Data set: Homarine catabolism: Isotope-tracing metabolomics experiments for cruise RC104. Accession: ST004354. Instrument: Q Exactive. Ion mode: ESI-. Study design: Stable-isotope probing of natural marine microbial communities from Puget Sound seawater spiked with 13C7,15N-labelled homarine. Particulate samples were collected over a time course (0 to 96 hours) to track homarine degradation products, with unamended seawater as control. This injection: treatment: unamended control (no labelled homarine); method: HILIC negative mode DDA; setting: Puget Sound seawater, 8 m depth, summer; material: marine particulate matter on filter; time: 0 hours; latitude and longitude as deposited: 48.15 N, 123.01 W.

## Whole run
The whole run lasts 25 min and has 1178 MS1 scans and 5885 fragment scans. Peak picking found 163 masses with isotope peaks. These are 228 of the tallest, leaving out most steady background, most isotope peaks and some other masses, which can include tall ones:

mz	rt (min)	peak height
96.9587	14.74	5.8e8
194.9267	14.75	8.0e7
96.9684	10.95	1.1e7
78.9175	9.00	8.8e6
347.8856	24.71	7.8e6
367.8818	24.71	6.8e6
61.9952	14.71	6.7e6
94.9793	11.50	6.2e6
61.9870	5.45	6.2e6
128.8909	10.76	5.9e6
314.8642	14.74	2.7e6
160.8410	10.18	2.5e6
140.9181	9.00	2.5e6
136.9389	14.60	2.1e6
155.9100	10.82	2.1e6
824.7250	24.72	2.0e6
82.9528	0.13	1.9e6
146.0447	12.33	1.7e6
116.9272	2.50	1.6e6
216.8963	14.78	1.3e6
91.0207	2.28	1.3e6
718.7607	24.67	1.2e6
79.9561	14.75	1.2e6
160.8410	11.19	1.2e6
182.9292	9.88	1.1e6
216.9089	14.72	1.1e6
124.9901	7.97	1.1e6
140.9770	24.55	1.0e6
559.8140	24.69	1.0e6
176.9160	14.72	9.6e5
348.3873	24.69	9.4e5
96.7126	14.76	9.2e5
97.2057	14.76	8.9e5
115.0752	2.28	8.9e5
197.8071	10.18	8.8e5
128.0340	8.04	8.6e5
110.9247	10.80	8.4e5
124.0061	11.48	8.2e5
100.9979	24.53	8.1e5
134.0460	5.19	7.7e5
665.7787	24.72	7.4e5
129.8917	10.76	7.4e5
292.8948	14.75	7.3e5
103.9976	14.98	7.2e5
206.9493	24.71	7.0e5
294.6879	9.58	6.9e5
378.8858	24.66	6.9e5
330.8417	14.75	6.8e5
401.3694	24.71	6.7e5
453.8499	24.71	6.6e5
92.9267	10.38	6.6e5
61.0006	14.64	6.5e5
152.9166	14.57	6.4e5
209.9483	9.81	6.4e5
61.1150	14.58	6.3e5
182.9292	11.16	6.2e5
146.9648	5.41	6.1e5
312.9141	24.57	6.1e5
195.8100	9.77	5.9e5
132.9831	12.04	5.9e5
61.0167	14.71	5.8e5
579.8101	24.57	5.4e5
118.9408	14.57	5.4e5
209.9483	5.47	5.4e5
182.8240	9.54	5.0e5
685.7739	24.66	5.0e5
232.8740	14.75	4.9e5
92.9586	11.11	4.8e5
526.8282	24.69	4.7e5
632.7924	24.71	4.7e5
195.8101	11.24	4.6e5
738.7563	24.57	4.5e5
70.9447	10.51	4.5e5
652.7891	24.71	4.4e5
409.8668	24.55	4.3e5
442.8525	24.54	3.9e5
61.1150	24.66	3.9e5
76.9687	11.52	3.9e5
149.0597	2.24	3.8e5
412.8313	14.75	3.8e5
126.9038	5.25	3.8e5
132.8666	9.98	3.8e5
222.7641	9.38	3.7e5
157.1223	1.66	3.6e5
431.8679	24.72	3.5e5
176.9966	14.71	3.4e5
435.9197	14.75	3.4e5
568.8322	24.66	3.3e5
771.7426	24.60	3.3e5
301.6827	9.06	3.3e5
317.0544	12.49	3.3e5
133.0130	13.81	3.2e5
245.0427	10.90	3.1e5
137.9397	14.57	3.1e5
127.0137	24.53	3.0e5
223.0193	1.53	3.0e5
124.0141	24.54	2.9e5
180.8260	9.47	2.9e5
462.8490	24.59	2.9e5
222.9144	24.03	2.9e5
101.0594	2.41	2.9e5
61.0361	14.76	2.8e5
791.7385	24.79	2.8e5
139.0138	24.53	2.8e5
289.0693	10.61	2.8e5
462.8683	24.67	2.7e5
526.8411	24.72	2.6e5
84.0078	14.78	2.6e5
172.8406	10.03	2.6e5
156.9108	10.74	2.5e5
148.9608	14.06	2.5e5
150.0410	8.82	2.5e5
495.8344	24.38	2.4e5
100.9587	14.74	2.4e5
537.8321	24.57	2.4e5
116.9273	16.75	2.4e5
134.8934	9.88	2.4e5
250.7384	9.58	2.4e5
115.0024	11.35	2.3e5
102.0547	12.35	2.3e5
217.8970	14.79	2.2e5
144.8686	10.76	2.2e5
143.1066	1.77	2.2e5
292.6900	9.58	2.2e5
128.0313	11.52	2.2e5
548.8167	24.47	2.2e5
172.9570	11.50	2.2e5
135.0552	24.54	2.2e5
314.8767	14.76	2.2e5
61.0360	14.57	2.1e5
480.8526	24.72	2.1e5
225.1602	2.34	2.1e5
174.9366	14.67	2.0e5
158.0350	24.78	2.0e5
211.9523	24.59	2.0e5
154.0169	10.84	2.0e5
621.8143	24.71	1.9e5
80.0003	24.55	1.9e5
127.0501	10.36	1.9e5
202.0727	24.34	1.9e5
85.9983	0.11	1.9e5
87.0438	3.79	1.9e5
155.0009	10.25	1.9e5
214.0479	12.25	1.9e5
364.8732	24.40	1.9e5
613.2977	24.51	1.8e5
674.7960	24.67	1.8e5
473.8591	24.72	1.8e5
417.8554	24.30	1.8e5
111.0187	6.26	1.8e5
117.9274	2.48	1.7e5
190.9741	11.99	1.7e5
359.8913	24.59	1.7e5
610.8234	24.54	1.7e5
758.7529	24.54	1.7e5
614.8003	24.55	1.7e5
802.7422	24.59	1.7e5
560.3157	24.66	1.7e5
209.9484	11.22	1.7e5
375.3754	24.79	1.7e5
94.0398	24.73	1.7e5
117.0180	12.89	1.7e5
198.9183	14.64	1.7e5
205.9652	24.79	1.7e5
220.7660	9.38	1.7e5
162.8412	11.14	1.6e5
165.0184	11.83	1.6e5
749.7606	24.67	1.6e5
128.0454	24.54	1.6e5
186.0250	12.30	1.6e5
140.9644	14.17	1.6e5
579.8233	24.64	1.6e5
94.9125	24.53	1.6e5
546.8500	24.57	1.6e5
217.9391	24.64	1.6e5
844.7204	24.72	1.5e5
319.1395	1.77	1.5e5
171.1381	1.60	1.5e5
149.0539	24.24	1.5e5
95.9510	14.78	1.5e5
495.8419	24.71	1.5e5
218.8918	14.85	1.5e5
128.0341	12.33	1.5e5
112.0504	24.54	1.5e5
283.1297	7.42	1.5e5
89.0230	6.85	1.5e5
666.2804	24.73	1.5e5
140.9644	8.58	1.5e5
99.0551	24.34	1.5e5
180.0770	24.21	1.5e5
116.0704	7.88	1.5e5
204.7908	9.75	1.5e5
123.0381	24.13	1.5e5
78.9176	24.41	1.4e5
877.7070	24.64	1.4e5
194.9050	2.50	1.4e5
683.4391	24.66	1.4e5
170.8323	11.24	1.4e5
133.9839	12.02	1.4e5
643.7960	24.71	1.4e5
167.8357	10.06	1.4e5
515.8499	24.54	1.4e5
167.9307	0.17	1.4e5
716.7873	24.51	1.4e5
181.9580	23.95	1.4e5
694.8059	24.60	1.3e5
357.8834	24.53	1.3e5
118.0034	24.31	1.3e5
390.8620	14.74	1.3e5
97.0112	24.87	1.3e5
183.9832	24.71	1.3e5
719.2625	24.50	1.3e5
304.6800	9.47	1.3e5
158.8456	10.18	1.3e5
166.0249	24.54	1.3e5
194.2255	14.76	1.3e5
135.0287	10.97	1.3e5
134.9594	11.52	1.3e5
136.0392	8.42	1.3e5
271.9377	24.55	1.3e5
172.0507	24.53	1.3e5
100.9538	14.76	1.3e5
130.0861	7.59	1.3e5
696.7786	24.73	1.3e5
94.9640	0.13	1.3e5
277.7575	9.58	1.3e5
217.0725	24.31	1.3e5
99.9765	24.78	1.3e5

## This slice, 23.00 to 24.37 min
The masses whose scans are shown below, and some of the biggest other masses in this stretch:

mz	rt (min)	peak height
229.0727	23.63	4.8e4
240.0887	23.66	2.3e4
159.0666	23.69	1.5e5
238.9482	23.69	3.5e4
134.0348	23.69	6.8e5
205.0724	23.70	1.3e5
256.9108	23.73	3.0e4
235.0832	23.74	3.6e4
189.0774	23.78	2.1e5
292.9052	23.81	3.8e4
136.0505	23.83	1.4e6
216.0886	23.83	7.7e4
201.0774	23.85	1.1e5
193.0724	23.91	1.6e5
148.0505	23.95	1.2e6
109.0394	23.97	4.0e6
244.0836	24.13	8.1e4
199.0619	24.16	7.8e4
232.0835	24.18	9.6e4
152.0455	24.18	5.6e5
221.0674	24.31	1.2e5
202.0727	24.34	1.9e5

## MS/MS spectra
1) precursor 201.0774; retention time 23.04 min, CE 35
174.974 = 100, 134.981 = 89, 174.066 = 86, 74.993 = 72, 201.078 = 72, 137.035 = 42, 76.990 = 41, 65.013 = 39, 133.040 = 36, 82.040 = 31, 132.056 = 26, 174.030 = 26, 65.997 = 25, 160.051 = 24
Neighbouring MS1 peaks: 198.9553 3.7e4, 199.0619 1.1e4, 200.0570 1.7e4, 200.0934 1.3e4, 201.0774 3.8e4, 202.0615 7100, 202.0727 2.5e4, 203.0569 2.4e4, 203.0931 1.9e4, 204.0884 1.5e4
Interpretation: Neutral losses: HCN to 174.066.

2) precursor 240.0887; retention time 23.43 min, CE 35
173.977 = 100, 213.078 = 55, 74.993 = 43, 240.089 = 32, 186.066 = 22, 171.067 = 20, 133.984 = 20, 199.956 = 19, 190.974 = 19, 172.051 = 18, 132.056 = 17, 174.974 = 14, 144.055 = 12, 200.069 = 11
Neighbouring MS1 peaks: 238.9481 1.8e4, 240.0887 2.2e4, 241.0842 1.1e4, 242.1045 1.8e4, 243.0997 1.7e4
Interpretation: Neutral losses: HCN to 213.078. Ion formula probably C12H10N5O-.

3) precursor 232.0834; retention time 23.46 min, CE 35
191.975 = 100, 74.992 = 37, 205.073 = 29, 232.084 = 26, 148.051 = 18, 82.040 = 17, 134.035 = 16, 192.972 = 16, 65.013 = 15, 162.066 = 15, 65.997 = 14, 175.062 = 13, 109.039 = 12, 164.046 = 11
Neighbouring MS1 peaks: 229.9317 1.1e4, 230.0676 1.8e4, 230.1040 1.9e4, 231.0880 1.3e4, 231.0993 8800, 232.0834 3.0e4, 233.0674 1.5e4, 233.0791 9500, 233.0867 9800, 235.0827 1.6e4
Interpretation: Neutral losses: HCN to 205.073.

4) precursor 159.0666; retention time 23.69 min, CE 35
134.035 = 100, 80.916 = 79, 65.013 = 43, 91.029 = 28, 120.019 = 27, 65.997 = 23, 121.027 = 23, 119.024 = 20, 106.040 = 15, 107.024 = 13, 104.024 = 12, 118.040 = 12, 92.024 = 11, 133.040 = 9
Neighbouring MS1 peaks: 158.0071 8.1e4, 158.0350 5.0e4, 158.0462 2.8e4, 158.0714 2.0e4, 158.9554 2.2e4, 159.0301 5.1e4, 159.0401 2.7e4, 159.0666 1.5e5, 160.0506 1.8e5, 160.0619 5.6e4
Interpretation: Ion formula probably C8H7N4-. This scan alone may not settle the call. Some main peaks are unassigned, so the spectrum may be mixed.

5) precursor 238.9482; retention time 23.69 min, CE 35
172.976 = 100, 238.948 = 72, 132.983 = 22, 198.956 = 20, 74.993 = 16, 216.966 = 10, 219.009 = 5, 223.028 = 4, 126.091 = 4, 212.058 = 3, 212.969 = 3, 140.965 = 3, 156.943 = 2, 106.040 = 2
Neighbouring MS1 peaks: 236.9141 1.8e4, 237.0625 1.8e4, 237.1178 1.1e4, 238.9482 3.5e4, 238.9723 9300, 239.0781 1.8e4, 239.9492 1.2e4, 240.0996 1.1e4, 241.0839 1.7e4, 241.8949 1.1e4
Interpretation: Likely inorganic or metal-containing ion.

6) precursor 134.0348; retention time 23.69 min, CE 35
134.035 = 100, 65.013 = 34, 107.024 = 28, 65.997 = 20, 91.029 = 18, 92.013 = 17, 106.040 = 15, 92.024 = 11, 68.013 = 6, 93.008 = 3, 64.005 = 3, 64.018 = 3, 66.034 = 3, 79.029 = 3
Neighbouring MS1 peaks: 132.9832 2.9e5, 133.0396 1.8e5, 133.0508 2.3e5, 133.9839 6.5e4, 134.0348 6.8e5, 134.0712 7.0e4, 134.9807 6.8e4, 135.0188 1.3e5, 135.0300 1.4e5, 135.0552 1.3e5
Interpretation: Neutral losses: HCN to 107.024, CO to 106.040, C2H2O to 92.024, HNCO to 91.029.

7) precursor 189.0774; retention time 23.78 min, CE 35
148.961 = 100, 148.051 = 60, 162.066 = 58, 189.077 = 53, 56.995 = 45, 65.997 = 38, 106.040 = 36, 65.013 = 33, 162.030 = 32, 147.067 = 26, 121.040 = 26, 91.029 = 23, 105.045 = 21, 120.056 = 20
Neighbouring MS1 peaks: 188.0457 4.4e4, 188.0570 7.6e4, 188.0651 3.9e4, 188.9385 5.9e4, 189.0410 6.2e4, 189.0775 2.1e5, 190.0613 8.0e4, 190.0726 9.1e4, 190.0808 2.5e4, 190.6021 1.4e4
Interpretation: Neutral losses: C2H2O to 147.067. Ion formula probably C8H13O5-. This scan alone may not settle the call. Some main peaks are unassigned, so the spectrum may be mixed.

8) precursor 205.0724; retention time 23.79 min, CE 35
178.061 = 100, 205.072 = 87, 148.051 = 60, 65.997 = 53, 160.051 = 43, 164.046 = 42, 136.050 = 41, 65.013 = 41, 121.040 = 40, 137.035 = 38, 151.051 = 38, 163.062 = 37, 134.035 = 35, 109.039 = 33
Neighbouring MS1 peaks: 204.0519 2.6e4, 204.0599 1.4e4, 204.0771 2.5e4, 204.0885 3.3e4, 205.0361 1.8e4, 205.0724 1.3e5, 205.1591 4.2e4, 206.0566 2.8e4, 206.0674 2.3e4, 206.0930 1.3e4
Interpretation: Neutral losses: HCN to 178.061, C2H2O to 163.062, CH3NO to 160.051. Ion formula probably C9H9N4O2-. Possibly formed in the source.

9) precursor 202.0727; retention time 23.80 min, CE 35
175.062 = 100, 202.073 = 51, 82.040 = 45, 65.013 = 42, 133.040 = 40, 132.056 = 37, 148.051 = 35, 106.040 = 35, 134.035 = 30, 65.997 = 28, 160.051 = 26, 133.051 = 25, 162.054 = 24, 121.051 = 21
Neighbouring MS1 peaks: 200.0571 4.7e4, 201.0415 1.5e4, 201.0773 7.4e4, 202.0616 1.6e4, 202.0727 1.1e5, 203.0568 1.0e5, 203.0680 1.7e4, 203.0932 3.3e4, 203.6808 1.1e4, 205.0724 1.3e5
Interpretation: Neutral losses: HCN to 175.062.

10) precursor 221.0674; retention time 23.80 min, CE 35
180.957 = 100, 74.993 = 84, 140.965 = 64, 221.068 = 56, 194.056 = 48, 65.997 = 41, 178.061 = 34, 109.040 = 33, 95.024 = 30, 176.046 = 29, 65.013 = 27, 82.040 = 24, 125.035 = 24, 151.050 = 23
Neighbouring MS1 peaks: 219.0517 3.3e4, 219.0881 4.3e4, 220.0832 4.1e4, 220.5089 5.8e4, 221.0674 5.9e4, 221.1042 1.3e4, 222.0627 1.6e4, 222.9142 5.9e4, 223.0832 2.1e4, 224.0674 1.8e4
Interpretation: Ion formula probably C8H13O7-. Another ion of the same compound would help confirm this. Some main peaks are unassigned, so the spectrum may be mixed.

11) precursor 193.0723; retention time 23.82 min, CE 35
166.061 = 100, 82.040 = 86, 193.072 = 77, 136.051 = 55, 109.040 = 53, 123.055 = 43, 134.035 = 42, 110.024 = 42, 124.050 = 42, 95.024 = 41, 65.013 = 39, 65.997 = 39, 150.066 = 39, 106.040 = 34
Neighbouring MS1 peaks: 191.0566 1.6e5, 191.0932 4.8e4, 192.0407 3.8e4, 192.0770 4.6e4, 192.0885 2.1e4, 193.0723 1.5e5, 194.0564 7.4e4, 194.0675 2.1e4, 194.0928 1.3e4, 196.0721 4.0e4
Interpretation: Ion formula probably C7H13O6-. Another ion of the same compound would help confirm this. Some main peaks are unassigned, so the spectrum may be mixed.

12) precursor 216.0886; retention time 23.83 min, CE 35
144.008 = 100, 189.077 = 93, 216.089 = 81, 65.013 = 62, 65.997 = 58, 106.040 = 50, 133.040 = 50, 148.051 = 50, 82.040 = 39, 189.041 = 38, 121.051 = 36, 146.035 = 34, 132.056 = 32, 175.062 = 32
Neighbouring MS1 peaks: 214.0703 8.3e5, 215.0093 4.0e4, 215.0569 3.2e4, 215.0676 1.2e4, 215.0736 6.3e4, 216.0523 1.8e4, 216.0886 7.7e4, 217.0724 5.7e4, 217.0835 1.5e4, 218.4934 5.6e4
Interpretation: Neutral losses: HCN to 189.077. Ion formula probably C10H10N5O-. This scan alone may not settle the call.

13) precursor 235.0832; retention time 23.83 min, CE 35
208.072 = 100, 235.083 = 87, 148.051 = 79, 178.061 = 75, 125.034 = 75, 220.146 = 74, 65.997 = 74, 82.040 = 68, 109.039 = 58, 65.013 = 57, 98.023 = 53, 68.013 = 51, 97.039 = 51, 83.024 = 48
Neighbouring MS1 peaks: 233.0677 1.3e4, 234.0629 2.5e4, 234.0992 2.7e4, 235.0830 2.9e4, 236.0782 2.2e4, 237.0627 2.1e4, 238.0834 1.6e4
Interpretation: Neutral losses: HCN to 208.072. Ion formula probably C10H11N4O3-. This scan alone may not settle the call.

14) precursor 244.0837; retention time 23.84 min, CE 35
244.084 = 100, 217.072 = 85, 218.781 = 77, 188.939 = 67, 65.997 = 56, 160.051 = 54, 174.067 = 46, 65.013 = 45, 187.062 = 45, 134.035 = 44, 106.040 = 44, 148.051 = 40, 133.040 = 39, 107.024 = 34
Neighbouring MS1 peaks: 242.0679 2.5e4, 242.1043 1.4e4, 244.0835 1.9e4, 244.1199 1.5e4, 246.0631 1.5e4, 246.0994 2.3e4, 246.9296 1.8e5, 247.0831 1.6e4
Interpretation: Not annotated.

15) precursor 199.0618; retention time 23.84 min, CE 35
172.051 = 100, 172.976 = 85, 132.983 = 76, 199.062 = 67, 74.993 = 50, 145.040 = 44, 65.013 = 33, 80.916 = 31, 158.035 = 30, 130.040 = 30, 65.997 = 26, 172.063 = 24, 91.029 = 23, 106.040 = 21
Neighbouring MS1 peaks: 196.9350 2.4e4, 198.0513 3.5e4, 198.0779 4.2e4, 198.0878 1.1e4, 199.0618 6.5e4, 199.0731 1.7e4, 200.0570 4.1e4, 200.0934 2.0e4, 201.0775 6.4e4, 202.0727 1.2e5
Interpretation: Neutral losses: HCN to 172.051.

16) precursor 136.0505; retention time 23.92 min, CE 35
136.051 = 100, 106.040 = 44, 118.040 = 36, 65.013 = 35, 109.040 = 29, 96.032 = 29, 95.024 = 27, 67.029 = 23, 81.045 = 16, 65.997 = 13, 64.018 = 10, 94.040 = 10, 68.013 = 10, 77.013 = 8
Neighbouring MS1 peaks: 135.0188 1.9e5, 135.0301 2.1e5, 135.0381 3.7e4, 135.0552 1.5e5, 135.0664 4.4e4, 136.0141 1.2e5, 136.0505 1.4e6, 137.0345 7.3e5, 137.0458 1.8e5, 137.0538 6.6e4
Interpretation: Neutral losses: H2O to 118.040, HCN to 109.040, CH2O to 106.040, C2H2O to 94.040.

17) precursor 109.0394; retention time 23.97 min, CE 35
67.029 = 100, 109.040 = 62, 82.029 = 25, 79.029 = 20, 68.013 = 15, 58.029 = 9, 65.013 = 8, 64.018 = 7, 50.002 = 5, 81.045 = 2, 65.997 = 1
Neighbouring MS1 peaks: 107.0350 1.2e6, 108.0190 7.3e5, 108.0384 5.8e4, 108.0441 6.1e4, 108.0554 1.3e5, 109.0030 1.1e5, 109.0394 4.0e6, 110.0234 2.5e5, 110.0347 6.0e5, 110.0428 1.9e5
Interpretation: Neutral losses: HCN to 82.029, CH2O to 79.029, C2H2O to 67.029.

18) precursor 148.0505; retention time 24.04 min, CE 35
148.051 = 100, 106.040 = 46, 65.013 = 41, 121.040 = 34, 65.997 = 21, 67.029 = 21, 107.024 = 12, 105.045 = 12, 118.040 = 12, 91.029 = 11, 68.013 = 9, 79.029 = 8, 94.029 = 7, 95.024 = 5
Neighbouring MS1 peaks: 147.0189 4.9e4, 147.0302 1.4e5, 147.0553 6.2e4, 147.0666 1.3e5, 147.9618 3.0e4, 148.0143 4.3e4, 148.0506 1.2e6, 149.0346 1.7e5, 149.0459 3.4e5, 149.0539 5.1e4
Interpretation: Neutral losses: HCN to 121.040, CH2O to 118.040, C2H2O to 106.040, HNCO to 105.045.

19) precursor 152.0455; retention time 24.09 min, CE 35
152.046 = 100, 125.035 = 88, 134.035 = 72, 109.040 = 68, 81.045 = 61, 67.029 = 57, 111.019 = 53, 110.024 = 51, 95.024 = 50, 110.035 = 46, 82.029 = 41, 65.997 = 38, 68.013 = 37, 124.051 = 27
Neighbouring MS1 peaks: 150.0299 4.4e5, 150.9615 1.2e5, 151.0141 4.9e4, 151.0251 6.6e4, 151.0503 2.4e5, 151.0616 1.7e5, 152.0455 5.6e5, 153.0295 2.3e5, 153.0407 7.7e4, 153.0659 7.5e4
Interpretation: Neutral losses: H2O to 134.035, HCN to 125.035, C2H2O to 110.035, HNCO to 109.040. Ion formula probably C6H6N3O2-.

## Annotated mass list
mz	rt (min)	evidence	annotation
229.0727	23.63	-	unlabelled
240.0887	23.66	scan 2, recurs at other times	tentatively C12H10N5O- (perhaps background, or a peak's tail)
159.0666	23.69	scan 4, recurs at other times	tentatively C8H7N4- (the spectrum may be mixed) (perhaps background, or a peak's tail)
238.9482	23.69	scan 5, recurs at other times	probably an inorganic or metal-containing ion (perhaps background, or a peak's tail)
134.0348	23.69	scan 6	unlabelled
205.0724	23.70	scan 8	tentatively C9H9N4O2-
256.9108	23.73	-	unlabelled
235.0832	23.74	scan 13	tentatively C10H11N4O3-
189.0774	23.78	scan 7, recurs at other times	tentatively C8H13O5- (the spectrum may be mixed) (perhaps background, or a peak's tail)
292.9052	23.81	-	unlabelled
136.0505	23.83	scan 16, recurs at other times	unlabelled (perhaps background, or a peak's tail)
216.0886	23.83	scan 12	tentatively C10H10N5O-
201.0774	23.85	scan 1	unlabelled
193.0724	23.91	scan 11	tentatively C7H13O6- (the spectrum may be mixed)
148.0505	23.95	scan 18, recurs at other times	unlabelled (perhaps background, or a peak's tail)
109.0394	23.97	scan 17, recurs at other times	unlabelled (perhaps background, or a peak's tail)
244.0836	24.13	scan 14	unlabelled
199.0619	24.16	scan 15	unlabelled
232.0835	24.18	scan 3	unlabelled
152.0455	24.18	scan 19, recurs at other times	tentatively C6H6N3O2- (perhaps background, or a peak's tail)
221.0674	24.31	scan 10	tentatively C8H13O7- (the spectrum may be mixed)
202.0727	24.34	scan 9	unlabelled